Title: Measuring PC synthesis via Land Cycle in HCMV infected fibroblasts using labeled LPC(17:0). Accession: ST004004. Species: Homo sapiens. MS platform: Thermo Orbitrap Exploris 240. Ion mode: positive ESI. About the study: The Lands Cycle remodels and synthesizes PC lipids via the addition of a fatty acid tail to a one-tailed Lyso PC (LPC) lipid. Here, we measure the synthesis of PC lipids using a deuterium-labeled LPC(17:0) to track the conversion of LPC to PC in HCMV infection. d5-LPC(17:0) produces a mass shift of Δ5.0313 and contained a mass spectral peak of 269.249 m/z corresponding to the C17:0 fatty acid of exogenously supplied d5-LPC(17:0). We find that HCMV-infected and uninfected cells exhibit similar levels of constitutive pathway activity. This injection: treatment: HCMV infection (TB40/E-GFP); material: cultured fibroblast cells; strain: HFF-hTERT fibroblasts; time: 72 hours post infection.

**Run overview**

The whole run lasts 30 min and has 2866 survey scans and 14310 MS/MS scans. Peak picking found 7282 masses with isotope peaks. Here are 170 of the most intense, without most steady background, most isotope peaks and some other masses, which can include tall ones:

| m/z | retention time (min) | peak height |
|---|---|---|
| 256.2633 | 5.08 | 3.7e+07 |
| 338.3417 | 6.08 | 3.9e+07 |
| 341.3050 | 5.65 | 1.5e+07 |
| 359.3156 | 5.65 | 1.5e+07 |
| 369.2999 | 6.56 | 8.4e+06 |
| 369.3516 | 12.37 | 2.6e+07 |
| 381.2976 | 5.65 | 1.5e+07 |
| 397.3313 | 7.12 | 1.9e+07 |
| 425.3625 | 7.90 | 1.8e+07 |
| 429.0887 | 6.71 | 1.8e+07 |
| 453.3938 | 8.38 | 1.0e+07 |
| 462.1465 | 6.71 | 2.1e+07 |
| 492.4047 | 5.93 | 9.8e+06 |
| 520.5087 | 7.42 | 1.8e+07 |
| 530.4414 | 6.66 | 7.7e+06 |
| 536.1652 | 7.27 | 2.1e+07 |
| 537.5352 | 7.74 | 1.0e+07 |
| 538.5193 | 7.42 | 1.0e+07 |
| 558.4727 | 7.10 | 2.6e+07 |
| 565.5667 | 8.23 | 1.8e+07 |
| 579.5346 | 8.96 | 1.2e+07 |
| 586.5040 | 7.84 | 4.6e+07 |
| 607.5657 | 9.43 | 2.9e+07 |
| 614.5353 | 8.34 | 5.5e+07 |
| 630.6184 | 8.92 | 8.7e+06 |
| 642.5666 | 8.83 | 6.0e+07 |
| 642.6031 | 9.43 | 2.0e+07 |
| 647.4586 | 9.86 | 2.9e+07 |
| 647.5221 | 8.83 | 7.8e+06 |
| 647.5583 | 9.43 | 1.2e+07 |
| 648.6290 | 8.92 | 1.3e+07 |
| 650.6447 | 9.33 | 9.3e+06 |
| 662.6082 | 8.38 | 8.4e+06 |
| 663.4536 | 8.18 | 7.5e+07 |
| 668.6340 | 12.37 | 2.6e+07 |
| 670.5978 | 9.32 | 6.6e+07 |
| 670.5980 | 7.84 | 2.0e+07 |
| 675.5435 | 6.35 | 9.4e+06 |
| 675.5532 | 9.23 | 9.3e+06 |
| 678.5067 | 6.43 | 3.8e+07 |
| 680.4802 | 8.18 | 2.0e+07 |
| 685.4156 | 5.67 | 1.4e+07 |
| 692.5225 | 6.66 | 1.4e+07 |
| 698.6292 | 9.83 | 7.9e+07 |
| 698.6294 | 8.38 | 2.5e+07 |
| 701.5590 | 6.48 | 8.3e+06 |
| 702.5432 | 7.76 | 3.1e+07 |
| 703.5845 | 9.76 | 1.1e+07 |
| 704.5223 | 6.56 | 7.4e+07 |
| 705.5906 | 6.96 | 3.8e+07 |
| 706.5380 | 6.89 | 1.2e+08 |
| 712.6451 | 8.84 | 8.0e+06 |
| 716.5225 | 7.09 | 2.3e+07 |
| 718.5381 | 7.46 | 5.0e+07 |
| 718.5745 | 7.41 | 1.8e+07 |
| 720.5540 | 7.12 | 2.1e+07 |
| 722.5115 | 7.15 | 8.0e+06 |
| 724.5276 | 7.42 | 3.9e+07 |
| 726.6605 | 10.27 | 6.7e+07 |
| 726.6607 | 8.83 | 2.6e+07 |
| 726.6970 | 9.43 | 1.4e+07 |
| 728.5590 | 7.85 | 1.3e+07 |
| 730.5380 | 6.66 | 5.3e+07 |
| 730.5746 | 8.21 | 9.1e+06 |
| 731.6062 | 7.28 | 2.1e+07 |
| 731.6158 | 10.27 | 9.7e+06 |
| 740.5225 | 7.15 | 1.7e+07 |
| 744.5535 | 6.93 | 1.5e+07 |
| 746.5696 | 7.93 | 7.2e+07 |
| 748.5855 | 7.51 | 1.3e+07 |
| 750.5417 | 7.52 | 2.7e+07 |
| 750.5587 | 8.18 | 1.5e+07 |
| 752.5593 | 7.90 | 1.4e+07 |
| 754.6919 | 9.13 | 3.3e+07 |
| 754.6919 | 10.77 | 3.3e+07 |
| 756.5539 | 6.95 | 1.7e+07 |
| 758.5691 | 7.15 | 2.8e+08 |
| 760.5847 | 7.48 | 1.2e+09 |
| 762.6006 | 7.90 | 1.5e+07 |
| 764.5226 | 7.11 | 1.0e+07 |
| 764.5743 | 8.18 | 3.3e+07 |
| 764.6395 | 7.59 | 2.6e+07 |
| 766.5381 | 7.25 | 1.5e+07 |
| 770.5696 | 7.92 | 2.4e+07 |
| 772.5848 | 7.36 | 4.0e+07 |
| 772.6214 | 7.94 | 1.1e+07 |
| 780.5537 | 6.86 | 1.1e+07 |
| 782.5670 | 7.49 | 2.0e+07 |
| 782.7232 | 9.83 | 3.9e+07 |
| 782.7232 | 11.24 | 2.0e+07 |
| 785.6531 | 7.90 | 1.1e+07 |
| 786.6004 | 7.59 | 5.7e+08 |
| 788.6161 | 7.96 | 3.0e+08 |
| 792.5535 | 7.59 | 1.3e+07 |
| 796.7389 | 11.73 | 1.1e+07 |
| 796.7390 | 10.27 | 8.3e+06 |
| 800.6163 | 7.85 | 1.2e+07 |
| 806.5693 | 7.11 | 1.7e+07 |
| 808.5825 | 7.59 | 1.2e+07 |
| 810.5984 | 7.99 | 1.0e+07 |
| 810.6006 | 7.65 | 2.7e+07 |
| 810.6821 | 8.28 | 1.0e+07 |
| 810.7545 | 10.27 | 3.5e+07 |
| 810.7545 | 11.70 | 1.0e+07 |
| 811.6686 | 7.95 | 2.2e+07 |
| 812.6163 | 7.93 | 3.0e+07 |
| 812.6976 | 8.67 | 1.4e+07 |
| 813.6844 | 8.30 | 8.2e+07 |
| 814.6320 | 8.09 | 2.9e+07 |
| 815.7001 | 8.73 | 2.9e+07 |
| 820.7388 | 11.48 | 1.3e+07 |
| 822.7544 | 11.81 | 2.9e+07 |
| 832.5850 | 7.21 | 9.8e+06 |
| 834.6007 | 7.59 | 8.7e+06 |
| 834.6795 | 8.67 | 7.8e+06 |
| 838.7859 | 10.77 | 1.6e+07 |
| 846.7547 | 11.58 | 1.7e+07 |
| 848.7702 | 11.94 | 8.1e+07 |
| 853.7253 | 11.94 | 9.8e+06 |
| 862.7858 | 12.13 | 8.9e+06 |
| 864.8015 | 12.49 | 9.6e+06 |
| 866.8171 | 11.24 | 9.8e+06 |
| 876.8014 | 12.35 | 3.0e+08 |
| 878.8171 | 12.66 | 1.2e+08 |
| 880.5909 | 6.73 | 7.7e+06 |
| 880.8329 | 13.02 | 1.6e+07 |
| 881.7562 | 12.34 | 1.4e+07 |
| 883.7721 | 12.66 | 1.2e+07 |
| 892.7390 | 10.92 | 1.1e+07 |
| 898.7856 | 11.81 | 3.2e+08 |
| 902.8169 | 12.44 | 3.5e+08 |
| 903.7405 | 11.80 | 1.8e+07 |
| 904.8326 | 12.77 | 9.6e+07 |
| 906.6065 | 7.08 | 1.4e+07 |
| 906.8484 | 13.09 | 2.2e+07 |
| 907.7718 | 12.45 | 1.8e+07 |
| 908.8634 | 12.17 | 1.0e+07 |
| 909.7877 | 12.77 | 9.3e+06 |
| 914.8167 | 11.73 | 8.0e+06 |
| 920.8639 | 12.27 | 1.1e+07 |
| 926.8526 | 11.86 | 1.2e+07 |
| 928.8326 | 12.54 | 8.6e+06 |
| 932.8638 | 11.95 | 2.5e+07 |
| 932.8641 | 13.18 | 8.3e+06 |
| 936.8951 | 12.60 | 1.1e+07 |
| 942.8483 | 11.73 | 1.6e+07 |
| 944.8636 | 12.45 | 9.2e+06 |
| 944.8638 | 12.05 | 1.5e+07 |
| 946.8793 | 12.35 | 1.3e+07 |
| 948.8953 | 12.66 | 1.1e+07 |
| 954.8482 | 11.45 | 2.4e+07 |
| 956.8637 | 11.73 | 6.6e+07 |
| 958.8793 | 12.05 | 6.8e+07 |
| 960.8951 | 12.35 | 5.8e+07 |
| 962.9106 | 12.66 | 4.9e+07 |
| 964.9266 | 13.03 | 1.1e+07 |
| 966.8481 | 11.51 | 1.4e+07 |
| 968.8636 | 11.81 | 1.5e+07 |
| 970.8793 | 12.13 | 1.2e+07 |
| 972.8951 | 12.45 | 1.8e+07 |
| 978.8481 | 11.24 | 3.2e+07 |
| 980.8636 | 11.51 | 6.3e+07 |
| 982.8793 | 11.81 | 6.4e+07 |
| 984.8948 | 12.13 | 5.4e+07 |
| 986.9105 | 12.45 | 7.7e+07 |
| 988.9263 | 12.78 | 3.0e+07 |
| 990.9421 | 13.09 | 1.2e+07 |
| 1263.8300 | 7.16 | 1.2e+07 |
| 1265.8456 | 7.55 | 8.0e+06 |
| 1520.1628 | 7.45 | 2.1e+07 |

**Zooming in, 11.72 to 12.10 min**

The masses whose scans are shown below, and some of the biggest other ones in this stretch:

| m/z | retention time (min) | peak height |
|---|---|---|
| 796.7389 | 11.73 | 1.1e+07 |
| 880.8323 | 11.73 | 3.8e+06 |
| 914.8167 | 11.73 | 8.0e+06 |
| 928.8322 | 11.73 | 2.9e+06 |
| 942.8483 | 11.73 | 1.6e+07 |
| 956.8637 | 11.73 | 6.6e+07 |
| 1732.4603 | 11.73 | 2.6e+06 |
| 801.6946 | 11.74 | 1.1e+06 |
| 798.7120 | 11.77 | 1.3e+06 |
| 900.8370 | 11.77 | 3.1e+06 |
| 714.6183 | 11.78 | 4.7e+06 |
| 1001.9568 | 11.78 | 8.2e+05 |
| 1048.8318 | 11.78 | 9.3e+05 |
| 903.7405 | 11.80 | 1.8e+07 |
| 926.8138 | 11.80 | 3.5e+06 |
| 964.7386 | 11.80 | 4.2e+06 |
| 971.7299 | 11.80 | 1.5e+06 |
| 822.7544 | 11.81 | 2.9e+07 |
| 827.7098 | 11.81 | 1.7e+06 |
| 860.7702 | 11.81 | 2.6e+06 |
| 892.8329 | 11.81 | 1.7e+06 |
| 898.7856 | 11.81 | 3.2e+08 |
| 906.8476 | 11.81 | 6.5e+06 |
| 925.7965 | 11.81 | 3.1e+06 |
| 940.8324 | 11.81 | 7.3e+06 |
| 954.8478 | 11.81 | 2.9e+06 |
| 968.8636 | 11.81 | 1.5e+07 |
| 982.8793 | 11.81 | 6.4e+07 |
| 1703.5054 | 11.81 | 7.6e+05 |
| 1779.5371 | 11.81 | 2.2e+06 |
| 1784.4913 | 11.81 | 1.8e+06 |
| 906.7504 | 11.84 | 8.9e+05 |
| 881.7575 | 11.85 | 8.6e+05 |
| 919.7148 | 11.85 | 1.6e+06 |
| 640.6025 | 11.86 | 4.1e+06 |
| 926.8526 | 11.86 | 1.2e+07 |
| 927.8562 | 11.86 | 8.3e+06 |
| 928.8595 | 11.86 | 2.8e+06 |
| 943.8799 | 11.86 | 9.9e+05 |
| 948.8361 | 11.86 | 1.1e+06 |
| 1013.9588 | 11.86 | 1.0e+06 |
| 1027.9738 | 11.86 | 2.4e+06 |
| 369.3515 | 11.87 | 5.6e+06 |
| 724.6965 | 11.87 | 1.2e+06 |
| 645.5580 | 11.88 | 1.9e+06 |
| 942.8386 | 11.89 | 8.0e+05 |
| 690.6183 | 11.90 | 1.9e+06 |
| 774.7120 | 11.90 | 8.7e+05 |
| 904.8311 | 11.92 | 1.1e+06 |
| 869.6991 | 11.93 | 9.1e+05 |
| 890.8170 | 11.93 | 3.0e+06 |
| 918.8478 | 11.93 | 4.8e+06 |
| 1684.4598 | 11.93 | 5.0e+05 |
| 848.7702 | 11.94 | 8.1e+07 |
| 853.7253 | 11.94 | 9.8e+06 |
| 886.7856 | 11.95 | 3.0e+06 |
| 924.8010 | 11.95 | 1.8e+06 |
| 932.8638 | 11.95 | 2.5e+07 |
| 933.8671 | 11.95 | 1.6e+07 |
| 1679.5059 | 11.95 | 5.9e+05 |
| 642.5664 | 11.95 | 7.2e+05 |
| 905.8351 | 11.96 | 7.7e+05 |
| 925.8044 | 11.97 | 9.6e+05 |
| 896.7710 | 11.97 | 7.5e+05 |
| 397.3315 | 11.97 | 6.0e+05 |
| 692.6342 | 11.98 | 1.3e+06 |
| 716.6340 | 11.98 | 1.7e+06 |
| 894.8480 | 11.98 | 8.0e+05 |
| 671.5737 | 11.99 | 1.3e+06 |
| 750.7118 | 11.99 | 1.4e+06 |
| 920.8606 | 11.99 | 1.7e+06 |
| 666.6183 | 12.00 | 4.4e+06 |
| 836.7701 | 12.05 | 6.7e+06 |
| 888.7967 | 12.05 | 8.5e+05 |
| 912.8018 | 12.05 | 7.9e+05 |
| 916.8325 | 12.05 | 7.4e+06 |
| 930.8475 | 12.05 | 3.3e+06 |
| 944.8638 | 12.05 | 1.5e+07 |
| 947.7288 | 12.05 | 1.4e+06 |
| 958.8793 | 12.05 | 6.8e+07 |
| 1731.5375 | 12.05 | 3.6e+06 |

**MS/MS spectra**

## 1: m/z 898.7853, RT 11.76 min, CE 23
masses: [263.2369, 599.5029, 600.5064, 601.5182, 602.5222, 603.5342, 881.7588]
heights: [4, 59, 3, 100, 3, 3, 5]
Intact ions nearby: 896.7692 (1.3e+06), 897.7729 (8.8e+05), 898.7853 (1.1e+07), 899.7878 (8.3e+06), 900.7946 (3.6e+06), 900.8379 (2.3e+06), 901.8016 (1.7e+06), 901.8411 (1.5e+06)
Level 3: TG 54:5 | C57H100O6 | [M+NH4]+.
Peak formulas, by exact mass:
  881.7588 C57H101O6+ (loss of NH3)
  601.5182 C39H69O4+
  599.5029 C39H67O4+
  263.2369 C18H31O+

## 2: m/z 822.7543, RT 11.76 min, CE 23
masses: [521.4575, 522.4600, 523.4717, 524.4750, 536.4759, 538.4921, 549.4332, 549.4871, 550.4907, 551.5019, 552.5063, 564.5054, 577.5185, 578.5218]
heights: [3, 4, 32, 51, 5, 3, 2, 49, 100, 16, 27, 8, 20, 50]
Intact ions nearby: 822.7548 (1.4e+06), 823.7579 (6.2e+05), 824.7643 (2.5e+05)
triacylglycerol; TG 48:1; C51H96O6; [M+NH4]+.
Peak formulas, by exact mass:
  577.5185 C37H69O4+
  551.5019 C35H67O4+
  549.4871 C35H65O4+
  523.4717 C33H63O4+

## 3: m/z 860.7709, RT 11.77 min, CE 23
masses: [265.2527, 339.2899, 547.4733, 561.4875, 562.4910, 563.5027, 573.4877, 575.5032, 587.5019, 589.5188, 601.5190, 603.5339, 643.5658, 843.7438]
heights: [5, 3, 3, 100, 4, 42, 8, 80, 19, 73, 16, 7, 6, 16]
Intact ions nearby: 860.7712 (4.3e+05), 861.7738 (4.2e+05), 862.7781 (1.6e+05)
[M+NH4]+ of TG 51:3, C54H98O6 (rule-based lipid annotation).
Peak formulas, by exact mass:
  843.7438 C54H99O6+ (loss of NH3)
  643.5658 C42H75O4+
  603.5339 C39H71O4+
  601.5190 C39H69O4+
  589.5188 C38H69O4+
  587.5019 C38H67O4+
  575.5032 C37H67O4+
  573.4877 C37H65O4+
  563.5027 C36H67O4+
  561.4875 C36H65O4+
  265.2527 C18H33O+

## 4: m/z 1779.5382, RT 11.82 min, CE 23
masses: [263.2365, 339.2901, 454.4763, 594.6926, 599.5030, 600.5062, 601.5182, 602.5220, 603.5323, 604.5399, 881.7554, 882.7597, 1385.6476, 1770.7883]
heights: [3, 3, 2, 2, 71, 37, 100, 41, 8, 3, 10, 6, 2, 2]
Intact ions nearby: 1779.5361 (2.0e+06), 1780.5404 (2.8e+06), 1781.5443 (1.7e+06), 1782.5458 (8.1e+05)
Comes out with scan 1, and together they fit one molecule, C57H100O6, as [M+NH4]+ there and [2M+NH4]+ here. The ion is then C114H204NO12+.

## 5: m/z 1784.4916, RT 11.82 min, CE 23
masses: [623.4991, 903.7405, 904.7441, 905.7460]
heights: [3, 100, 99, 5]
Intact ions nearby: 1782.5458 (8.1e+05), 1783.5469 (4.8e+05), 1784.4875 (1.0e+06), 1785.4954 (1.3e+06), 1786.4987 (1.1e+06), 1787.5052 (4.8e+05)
Appears at about the same time as scan 1, and together they fit one molecule, C57H100O6, as [M+NH4]+ there and [2M+Na]+ here. So this ion is probably C114H200NaO12+.

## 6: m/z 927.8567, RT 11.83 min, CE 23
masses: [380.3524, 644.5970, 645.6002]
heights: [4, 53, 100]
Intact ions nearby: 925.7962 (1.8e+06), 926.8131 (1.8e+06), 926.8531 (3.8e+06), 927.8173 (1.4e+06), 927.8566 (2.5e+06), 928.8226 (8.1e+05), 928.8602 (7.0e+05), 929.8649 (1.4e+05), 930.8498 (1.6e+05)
Best ion formula, uncertain: C60H112NO5+. The selected precursor is its M+1 isotope peak.

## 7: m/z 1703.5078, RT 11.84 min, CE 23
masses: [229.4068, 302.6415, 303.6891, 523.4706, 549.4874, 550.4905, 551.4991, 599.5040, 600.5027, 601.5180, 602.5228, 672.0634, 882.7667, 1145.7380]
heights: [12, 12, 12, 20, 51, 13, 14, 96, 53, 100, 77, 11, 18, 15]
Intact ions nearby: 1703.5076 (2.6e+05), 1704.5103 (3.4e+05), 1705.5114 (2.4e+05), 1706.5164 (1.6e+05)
Best ion formula, uncertain: C108H200NO12+. This ion alone may not settle the call. Much of the strong signal is not assigned to this ion.

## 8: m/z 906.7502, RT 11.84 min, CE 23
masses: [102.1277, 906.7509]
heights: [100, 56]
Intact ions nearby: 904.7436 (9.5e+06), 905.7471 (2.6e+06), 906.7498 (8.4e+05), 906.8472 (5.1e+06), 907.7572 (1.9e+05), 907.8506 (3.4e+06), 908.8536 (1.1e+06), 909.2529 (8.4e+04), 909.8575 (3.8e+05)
Ion formula C56H101NNaO6+; adduct and structure open. This ion alone may not settle the call. (p = 0.92).
Peak formulas, by exact mass:
  906.7509 precursor
  102.1277 C6H16N+

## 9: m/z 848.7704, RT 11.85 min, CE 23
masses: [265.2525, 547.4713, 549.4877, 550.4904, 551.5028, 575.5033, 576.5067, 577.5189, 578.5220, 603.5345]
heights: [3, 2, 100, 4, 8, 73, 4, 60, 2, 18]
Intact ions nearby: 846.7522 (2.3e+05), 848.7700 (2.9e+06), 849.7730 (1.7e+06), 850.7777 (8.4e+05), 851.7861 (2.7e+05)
Lipid: TG 50:2 (C53H98O6, [M+NH4]+).
Peak formulas, by exact mass:
  603.5345 C39H71O4+
  577.5189 C37H69O4+
  575.5033 C37H67O4+
  551.5028 C35H67O4+
  549.4877 C35H65O4+

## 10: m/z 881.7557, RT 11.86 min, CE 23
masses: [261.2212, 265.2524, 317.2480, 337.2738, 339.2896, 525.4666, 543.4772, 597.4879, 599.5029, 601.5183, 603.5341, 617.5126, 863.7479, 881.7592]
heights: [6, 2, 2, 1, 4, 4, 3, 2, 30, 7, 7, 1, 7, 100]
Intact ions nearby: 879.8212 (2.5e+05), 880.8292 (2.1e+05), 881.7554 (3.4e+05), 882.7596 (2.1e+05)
Best ion formula, uncertain: C55H102NaO6+.
Peak formulas, by exact mass:
  881.7592 precursor
  863.7479 C55H100NaO5+ (loss of H2O)
  603.5341 C39H71O4+
  601.5183 C39H69O4+
  599.5029 C39H67O4+
  543.4772 C36H63O3+
  525.4666 C36H61O2+
  339.2896 C21H39O3+
  317.2480 C21H33O2+
  265.2524 C18H33O+
  261.2212 C18H29O+

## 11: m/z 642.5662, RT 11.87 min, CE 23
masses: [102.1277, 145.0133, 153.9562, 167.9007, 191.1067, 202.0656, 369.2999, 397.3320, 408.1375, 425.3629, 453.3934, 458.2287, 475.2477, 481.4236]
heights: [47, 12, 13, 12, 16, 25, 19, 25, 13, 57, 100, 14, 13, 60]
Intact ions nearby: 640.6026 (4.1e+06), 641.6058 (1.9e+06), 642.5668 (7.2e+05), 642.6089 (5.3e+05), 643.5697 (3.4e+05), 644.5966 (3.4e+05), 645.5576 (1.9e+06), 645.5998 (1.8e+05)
Ion formula C38H76NO6+; adduct and structure open. (p = 1.00). Likely class: Glycerolipids.
Peak formulas, by exact mass:
  481.4236 C30H57O4+ (loss of C8H19NO2)
  453.3934 C28H53O4+ (loss of C10H23NO2)
  425.3629 C26H49O4+
  397.3320 C24H45O4+
  369.2999 C22H41O4+
  191.1067 C12H15O2+
  145.0133 C5H5O5+

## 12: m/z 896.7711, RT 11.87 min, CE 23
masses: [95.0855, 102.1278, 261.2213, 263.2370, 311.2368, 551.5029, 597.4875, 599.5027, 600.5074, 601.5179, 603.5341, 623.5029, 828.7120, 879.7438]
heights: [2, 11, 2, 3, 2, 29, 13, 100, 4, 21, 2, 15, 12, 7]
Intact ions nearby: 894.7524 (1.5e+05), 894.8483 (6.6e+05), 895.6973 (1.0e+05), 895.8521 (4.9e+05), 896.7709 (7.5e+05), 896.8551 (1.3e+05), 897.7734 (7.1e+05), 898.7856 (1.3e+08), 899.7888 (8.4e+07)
Ion formula C57H102NO6+; adduct and structure open. (p = 0.99). Likely class: Glycerolipids.
Peak formulas, by exact mass:
  879.7438 C57H99O6+ (loss of NH3)
  623.5029 C41H67O4+
  601.5179 C39H69O4+
  599.5027 C39H67O4+
  597.4875 C39H65O4+
  551.5029 C35H67O4+

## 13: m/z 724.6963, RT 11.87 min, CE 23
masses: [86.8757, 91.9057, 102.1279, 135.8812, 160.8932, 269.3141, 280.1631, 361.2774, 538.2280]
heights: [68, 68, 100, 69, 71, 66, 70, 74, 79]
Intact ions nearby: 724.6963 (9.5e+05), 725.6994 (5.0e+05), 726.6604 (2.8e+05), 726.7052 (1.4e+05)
Best ion formula, uncertain: C49H90NO2+. A better scan would help confirm this. Much of the strong signal is not assigned to this ion.

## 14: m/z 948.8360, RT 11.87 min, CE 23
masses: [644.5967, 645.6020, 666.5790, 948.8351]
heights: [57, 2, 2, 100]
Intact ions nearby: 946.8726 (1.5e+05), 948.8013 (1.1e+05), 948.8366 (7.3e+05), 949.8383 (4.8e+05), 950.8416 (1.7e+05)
Best ion formula, uncertain: C60H111NNaO5+. This ion alone may not settle the call. (p = 0.70)

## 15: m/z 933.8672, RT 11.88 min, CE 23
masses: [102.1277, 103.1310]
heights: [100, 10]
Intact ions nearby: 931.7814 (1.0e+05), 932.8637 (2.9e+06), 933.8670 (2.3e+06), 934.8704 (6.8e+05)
Ion formula C59H114NO6+; adduct and structure open. The selected precursor is its M+1 isotope peak. (p = 0.92)

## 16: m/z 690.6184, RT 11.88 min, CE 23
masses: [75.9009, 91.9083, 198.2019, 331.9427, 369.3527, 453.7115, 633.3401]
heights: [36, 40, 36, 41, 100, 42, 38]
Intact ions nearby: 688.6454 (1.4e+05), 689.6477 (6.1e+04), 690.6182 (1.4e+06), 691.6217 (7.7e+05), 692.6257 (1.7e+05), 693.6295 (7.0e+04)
Lipid: CE 20:4 (C47H76O2, [M+NH4]+).

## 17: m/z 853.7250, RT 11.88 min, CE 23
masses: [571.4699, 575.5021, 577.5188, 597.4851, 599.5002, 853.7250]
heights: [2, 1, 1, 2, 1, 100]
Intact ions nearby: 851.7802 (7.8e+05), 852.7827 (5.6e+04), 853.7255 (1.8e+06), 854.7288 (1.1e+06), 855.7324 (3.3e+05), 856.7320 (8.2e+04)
Comes out with scan 9, and the two masses fit one molecule, C53H98O6, as [M+NH4]+ there and [M+Na]+ here. The ion is then C53H98NaO6+.
Peak formulas, by exact mass:
  853.7250 precursor
  599.5002 C37H68NaO4+
  597.4851 C37H66NaO4+
  577.5188 C37H69O4+
  571.4699 C35H64NaO4+

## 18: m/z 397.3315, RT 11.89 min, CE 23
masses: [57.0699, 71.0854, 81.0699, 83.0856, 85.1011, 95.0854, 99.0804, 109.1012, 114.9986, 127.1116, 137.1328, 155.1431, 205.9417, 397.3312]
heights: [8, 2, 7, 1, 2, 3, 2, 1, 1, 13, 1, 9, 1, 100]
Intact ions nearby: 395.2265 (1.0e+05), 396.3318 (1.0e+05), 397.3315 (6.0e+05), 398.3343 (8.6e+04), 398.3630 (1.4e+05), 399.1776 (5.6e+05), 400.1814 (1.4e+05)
Ion formula C24H45O4+; adduct and structure open. (p = 0.99). Likely class: Fatty Acyls. Possibly formed in the source.
Peak formulas, by exact mass:
  397.3312 precursor
  155.1431 C10H19O+
  137.1328 C10H17+
  127.1116 C8H15O+
  109.1012 C8H13+
  99.0804 C6H11O+
  95.0854 C7H11+
  85.1011 C6H13+
  83.0856 C6H11+
  81.0699 C6H9+
  71.0854 C5H11+
  57.0699 C4H9+

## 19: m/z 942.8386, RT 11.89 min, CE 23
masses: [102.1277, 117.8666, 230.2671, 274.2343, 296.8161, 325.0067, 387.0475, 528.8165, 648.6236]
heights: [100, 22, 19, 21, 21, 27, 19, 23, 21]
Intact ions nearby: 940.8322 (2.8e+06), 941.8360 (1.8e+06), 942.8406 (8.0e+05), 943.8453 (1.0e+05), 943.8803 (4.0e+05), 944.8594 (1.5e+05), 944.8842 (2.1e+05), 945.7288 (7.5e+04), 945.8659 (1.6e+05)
Best ion formula, uncertain: C60H110NO6+. The selected precursor is its M+2 isotope peak.

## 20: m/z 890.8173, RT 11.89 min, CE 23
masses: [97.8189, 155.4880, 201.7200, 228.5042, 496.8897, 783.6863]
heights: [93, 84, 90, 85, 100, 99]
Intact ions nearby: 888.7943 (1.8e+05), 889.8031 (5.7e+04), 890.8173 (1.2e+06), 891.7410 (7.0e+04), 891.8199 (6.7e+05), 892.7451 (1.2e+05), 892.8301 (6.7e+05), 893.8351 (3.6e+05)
Best ion formula, uncertain: C56H108NO6+. A better scan would help confirm this. Much of the strong signal is not assigned to this ion.

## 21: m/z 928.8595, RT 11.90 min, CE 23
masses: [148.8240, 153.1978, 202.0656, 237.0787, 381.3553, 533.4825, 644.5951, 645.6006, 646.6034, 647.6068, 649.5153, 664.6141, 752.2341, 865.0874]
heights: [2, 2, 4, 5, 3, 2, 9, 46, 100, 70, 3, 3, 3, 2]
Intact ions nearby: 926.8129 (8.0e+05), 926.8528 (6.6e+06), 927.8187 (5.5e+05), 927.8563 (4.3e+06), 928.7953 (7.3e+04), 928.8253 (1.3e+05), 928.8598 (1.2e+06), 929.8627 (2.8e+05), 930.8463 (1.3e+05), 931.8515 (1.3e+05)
Best ion formula, uncertain: C60H112NO5+. The selected precursor is its M+2 isotope peak.

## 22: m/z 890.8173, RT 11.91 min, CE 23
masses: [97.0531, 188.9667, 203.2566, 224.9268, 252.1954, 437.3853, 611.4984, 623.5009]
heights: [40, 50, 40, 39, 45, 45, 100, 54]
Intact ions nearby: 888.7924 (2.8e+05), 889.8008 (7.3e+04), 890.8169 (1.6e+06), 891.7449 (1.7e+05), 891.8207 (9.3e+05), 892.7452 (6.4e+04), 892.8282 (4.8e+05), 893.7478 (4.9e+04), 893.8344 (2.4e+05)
Best ion formula, uncertain: C56H108NO6+. Much of the strong signal is not assigned to this ion.

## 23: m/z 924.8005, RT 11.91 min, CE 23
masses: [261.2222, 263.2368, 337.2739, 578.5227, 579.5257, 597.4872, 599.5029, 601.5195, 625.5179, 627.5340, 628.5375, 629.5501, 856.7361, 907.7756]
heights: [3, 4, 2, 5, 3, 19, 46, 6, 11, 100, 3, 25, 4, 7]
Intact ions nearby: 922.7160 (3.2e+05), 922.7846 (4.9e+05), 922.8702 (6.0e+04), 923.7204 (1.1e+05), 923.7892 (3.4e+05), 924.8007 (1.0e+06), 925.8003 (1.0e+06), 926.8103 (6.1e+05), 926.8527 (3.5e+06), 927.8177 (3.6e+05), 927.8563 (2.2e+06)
triacylglycerol; TG 56:6; C59H102O6; [M+NH4]+. Only the total of carbons and double bonds is known.
Peak formulas, by exact mass:
  907.7756 C59H103O6+ (loss of NH3)
  629.5501 C41H73O4+
  627.5340 C41H71O4+
  625.5179 C41H69O4+
  601.5195 C39H69O4+
  599.5029 C39H67O4+
  597.4872 C39H65O4+
  263.2368 C18H31O+

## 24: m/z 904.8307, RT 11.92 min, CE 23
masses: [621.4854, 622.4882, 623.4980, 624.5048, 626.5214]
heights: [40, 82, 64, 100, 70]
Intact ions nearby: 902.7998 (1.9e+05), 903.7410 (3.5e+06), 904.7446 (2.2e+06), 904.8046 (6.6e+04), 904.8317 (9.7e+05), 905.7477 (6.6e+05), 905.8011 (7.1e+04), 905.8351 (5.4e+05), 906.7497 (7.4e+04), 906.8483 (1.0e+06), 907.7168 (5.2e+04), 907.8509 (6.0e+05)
Best ion formula, uncertain: C57H110NO6+. A better scan would help confirm this. The spectrum may be mixed.

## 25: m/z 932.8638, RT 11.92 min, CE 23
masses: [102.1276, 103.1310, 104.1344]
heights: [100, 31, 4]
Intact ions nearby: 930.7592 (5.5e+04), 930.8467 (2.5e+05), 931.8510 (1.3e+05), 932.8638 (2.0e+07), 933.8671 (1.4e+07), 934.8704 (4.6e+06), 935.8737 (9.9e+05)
Best ion formula, uncertain: C59H114NO6+. (p = 0.81) Likely class: Glycerolipids.

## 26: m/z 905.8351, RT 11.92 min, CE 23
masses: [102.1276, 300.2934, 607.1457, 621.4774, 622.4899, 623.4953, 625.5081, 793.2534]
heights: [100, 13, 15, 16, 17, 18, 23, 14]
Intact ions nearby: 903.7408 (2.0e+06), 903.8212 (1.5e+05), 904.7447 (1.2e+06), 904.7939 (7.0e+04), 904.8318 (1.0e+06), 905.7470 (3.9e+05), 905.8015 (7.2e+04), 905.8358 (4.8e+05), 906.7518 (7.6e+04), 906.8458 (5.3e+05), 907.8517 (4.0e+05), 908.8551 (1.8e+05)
Best ion formula, uncertain: C57H110NO6+. The selected precursor is its M+1 isotope peak.

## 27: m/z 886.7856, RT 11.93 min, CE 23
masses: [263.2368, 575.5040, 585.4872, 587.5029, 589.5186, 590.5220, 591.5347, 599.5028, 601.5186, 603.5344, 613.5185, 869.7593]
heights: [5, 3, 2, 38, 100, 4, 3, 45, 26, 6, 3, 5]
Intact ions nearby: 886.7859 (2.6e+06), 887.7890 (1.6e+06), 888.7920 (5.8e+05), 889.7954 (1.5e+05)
Lipid: TG 53:4 (C56H100O6, [M+NH4]+).
Peak formulas, by exact mass:
  869.7593 C56H101O6+ (loss of NH3)
  603.5344 C39H71O4+
  601.5186 C39H69O4+
  599.5028 C39H67O4+
  589.5186 C38H69O4+
  587.5029 C38H67O4+
  263.2368 C18H31O+

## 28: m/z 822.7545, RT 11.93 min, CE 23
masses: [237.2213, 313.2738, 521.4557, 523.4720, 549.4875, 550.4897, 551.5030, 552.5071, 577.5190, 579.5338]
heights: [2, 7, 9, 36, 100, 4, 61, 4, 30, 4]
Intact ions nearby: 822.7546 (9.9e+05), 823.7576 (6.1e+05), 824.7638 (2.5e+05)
[M+NH4]+ of TG 48:1, C51H96O6 (rule-based lipid annotation).
Peak formulas, by exact mass:
  579.5338 C37H71O4+
  577.5190 C37H69O4+
  551.5030 C35H67O4+
  549.4875 C35H65O4+
  523.4720 C33H63O4+
  521.4557 C33H61O4+
  313.2738 C19H37O3+

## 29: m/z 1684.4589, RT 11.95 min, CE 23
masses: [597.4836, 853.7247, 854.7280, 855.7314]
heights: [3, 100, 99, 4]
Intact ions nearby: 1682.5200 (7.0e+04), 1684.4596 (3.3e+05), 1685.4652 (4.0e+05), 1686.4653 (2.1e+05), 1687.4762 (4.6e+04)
Comes out with scan 9, and together they fit one molecule, C53H98O6, as [M+NH4]+ there and [2M+Na]+ here. So this ion is probably C106H196NaO12+.

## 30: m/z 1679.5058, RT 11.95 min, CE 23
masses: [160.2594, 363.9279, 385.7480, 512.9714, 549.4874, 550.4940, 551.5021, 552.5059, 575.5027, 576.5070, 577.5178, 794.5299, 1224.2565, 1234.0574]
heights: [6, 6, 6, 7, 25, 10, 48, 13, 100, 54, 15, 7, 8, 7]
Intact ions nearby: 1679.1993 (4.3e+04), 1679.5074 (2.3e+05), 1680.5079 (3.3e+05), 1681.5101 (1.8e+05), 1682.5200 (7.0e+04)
Comes out with scan 9, and together they fit one molecule, C53H98O6, as [M+NH4]+ there and [2M+NH4]+ here. That would make the ion C106H200NO12+.

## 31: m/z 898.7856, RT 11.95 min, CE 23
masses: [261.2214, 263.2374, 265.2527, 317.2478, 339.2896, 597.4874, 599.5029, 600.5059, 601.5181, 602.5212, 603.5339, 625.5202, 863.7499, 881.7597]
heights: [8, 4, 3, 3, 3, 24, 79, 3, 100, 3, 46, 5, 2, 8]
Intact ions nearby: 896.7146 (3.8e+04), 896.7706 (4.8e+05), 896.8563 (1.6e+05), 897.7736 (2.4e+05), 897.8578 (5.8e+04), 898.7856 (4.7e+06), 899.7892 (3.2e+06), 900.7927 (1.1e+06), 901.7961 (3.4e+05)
Lipid: TG 54:5 (C57H100O6, [M+NH4]+).
Peak formulas, by exact mass:
  881.7597 C57H101O6+ (loss of NH3)
  625.5202 C41H69O4+
  603.5339 C39H71O4+
  601.5181 C39H69O4+
  599.5029 C39H67O4+
  597.4874 C39H65O4+
  263.2374 C18H31O+
  261.2214 C18H29O+

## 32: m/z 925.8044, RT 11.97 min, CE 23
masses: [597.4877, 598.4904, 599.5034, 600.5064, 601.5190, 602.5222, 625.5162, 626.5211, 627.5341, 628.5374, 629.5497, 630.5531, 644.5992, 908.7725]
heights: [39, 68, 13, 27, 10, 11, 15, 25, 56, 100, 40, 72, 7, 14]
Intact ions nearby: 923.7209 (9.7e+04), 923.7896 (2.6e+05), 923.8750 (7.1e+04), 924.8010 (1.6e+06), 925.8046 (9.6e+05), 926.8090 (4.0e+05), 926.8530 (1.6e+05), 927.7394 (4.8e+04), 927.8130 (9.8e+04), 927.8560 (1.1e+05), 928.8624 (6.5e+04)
Ion formula C59H106NO6+; adduct and structure open. The selected precursor is its M+1 isotope peak.

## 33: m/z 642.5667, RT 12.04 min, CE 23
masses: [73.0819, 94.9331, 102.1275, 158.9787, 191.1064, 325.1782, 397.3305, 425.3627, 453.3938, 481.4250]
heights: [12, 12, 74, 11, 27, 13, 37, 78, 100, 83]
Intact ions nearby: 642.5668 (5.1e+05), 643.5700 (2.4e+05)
Ion formula C38H76NO6+; adduct and structure open. (p = 1.00). Likely class: Glycerolipids.
Peak formulas, by exact mass:
  481.4250 C30H57O4+ (loss of C8H19NO2)
  453.3938 C28H53O4+ (loss of C10H23NO2)
  425.3627 C26H49O4+
  397.3305 C24H45O4+
  191.1064 C12H15O2+

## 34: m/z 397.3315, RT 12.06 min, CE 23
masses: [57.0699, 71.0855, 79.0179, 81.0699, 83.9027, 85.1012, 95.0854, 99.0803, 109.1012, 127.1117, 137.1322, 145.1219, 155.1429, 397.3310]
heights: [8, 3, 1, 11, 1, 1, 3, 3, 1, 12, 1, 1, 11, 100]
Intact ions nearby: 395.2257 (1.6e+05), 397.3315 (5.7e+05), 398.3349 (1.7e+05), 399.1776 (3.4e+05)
Ion formula C24H45O4+; adduct and structure open. (p = 0.99). Likely class: Fatty Acyls. Possibly formed in the source.
Peak formulas, by exact mass:
  397.3310 precursor
  155.1429 C10H19O+
  145.1219 C8H17O2+
  137.1322 C10H17+
  127.1117 C8H15O+
  109.1012 C8H13+
  99.0803 C6H11O+
  95.0854 C7H11+
  85.1012 C6H13+
  81.0699 C6H9+
  79.0179 C5H3O+
  71.0855 C5H11+
  57.0699 C4H9+

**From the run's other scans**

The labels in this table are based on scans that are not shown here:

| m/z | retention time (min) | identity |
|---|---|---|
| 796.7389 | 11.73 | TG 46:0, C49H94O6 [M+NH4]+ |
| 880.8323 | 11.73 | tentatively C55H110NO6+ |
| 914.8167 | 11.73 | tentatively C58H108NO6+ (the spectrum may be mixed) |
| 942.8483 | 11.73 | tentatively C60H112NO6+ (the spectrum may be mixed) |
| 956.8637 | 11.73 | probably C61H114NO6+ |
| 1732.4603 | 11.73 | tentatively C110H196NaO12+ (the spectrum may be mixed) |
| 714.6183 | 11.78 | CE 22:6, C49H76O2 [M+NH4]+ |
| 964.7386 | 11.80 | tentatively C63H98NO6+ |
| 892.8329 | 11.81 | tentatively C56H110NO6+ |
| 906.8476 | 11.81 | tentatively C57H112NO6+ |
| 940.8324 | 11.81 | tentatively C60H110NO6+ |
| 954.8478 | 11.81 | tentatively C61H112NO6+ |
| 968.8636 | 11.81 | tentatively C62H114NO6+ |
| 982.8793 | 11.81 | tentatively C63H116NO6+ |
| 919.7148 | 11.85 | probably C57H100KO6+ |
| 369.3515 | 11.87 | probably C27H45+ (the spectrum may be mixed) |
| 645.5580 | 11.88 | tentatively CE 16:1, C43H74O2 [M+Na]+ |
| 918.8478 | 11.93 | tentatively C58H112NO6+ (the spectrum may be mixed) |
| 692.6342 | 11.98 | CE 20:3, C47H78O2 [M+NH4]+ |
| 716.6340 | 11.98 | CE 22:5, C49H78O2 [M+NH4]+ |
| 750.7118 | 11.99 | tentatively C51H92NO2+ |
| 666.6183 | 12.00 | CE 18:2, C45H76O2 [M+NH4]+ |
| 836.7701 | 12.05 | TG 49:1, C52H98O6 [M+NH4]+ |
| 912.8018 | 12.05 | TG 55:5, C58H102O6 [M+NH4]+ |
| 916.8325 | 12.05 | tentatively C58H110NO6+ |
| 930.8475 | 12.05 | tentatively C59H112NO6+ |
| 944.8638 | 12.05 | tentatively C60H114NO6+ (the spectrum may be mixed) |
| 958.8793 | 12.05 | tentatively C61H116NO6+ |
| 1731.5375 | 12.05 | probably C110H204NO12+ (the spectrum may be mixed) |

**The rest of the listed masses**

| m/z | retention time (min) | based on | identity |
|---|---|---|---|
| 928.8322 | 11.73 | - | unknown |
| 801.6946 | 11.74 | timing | probably [M+Na]+ of the molecule that gives 796.7389 (TG 46:0) |
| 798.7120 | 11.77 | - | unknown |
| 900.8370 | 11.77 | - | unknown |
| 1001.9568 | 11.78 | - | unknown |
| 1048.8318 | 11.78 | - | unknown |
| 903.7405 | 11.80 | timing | probably [M+Na]+ of the molecule that gives 898.7856 (TG 54:5) |
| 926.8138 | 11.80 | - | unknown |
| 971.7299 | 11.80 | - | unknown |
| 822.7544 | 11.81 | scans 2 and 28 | TG 48:1, C51H96O6 [M+NH4]+ |
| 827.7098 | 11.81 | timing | probably [M+Na]+ of the molecule that gives 822.7544 (TG 48:1) |
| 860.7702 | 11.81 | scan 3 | TG 51:3, C54H98O6 [M+NH4]+ |
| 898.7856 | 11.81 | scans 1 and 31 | TG 54:5, C57H100O6 [M+NH4]+ |
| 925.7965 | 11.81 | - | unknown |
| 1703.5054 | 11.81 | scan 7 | tentatively C108H200NO12+ (the spectrum may be mixed) |
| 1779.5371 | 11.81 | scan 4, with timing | probably [2M+NH4]+ of the molecule that gives 898.7856 (TG 54:5) |
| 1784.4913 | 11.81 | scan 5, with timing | probably [2M+Na]+ of the molecule that gives 898.7856 (TG 54:5) |
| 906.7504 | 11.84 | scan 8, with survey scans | probably an isotope peak of 903.7405, and not the ion that its scan alone suggests |
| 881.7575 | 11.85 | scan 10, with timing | tentatively C55H102NaO6+, though it may just be [M+H]+ of the molecule that gives 919.7148 (C57H100O6) |
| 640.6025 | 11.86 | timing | probably [M+NH4]+ of the molecule that gives 645.5580 (tentatively CE 16:1) |
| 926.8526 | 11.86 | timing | probably [M+H]+ of the molecule that gives 948.8361 (tentatively C60H111NO5) |
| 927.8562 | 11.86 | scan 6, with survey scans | probably an isotope peak of 926.8526 |
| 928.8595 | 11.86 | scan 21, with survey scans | probably an isotope peak of 926.8526 |
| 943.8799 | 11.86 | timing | probably [M+NH4]+ of the molecule that gives 948.8361 (tentatively C60H111NO5) |
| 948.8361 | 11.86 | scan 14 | tentatively C60H111NNaO5+, which with 926.8526 and 943.8799 fits [M+Na]+ of C60H111NO5 |
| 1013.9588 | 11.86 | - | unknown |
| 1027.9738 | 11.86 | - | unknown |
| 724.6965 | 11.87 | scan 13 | tentatively C49H90NO2+ (the spectrum may be mixed) |
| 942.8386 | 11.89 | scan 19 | perhaps an isotope peak of C60H110NO6+ |
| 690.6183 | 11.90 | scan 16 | CE 20:4, C47H76O2 [M+NH4]+ |
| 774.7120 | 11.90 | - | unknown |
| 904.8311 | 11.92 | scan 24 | tentatively C57H110NO6+ (the spectrum may be mixed) |
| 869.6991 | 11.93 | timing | probably [M+K]+ of the molecule that gives 848.7702 (TG 50:2) |
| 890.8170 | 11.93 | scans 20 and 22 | tentatively C56H108NO6+ (the spectrum may be mixed) |
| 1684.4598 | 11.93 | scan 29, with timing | probably [2M+Na]+ of the molecule that gives 848.7702 (TG 50:2) |
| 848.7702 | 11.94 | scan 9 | TG 50:2, C53H98O6 [M+NH4]+ |
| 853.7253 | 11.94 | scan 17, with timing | probably [M+Na]+ of the molecule that gives 848.7702 (TG 50:2) |
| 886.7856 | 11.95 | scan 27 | TG 53:4, C56H100O6 [M+NH4]+ |
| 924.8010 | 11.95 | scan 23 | TG 56:6, C59H102O6 [M+NH4]+ |
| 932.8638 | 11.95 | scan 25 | tentatively C59H114NO6+ |
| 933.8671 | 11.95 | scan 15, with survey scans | probably an isotope peak of 932.8638 |
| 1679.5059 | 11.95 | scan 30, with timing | probably [2M+NH4]+ of the molecule that gives 848.7702 (TG 50:2) |
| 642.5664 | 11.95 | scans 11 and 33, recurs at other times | C38H76NO6+ (perhaps background, or a peak's tail) |
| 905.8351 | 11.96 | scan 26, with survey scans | probably an isotope peak of 904.8311 |
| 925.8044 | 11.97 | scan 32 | perhaps an isotope peak of C59H106NO6+ |
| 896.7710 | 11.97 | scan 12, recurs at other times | C57H102NO6+ (perhaps background, or a peak's tail) |
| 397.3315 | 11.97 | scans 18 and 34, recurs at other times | C24H45O4+ (perhaps background, or a peak's tail) |
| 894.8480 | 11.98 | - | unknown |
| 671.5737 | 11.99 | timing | probably [M+Na]+ of the molecule that gives 666.6183 (CE 18:2) |
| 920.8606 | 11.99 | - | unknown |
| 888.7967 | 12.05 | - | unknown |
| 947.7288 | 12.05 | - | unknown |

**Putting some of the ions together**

- At 11.73 min, 2 masses probably come from one molecule, TG 46:0 (C49H94O6): 796.7389 [M+NH4]+ and 801.6946 [M+Na]+.
- At 11.81 min, 4 masses probably come from one molecule, TG 54:5 (C57H100O6): 898.7856 [M+NH4]+, 903.7405 [M+Na]+, 1784.4913 [2M+Na]+ and 1779.5371 [2M+NH4]+.
- At 11.81 min, 2 masses probably come from one molecule, TG 48:1 (C51H96O6): 822.7544 [M+NH4]+ and 827.7098 [M+Na]+.
- At 11.86 min, 3 masses probably come from one molecule, C60H111NO5: 948.8361 [M+Na]+, 926.8526 [M+H]+ and 943.8799 [M+NH4]+.
- At 11.88 min, 2 masses probably come from one molecule, tentatively CE 16:1 (C43H74O2): 645.5580 [M+Na]+ and 640.6025 [M+NH4]+.
- At 11.94 min, 5 masses probably come from one molecule, TG 50:2 (C53H98O6): 848.7702 [M+NH4]+, 853.7253 [M+Na]+, 869.6991 [M+K]+, 1684.4598 [2M+Na]+ and 1679.5059 [2M+NH4]+.
- At 12.00 min, 2 masses probably come from one molecule, CE 18:2 (C45H76O2): 666.6183 [M+NH4]+ and 671.5737 [M+Na]+.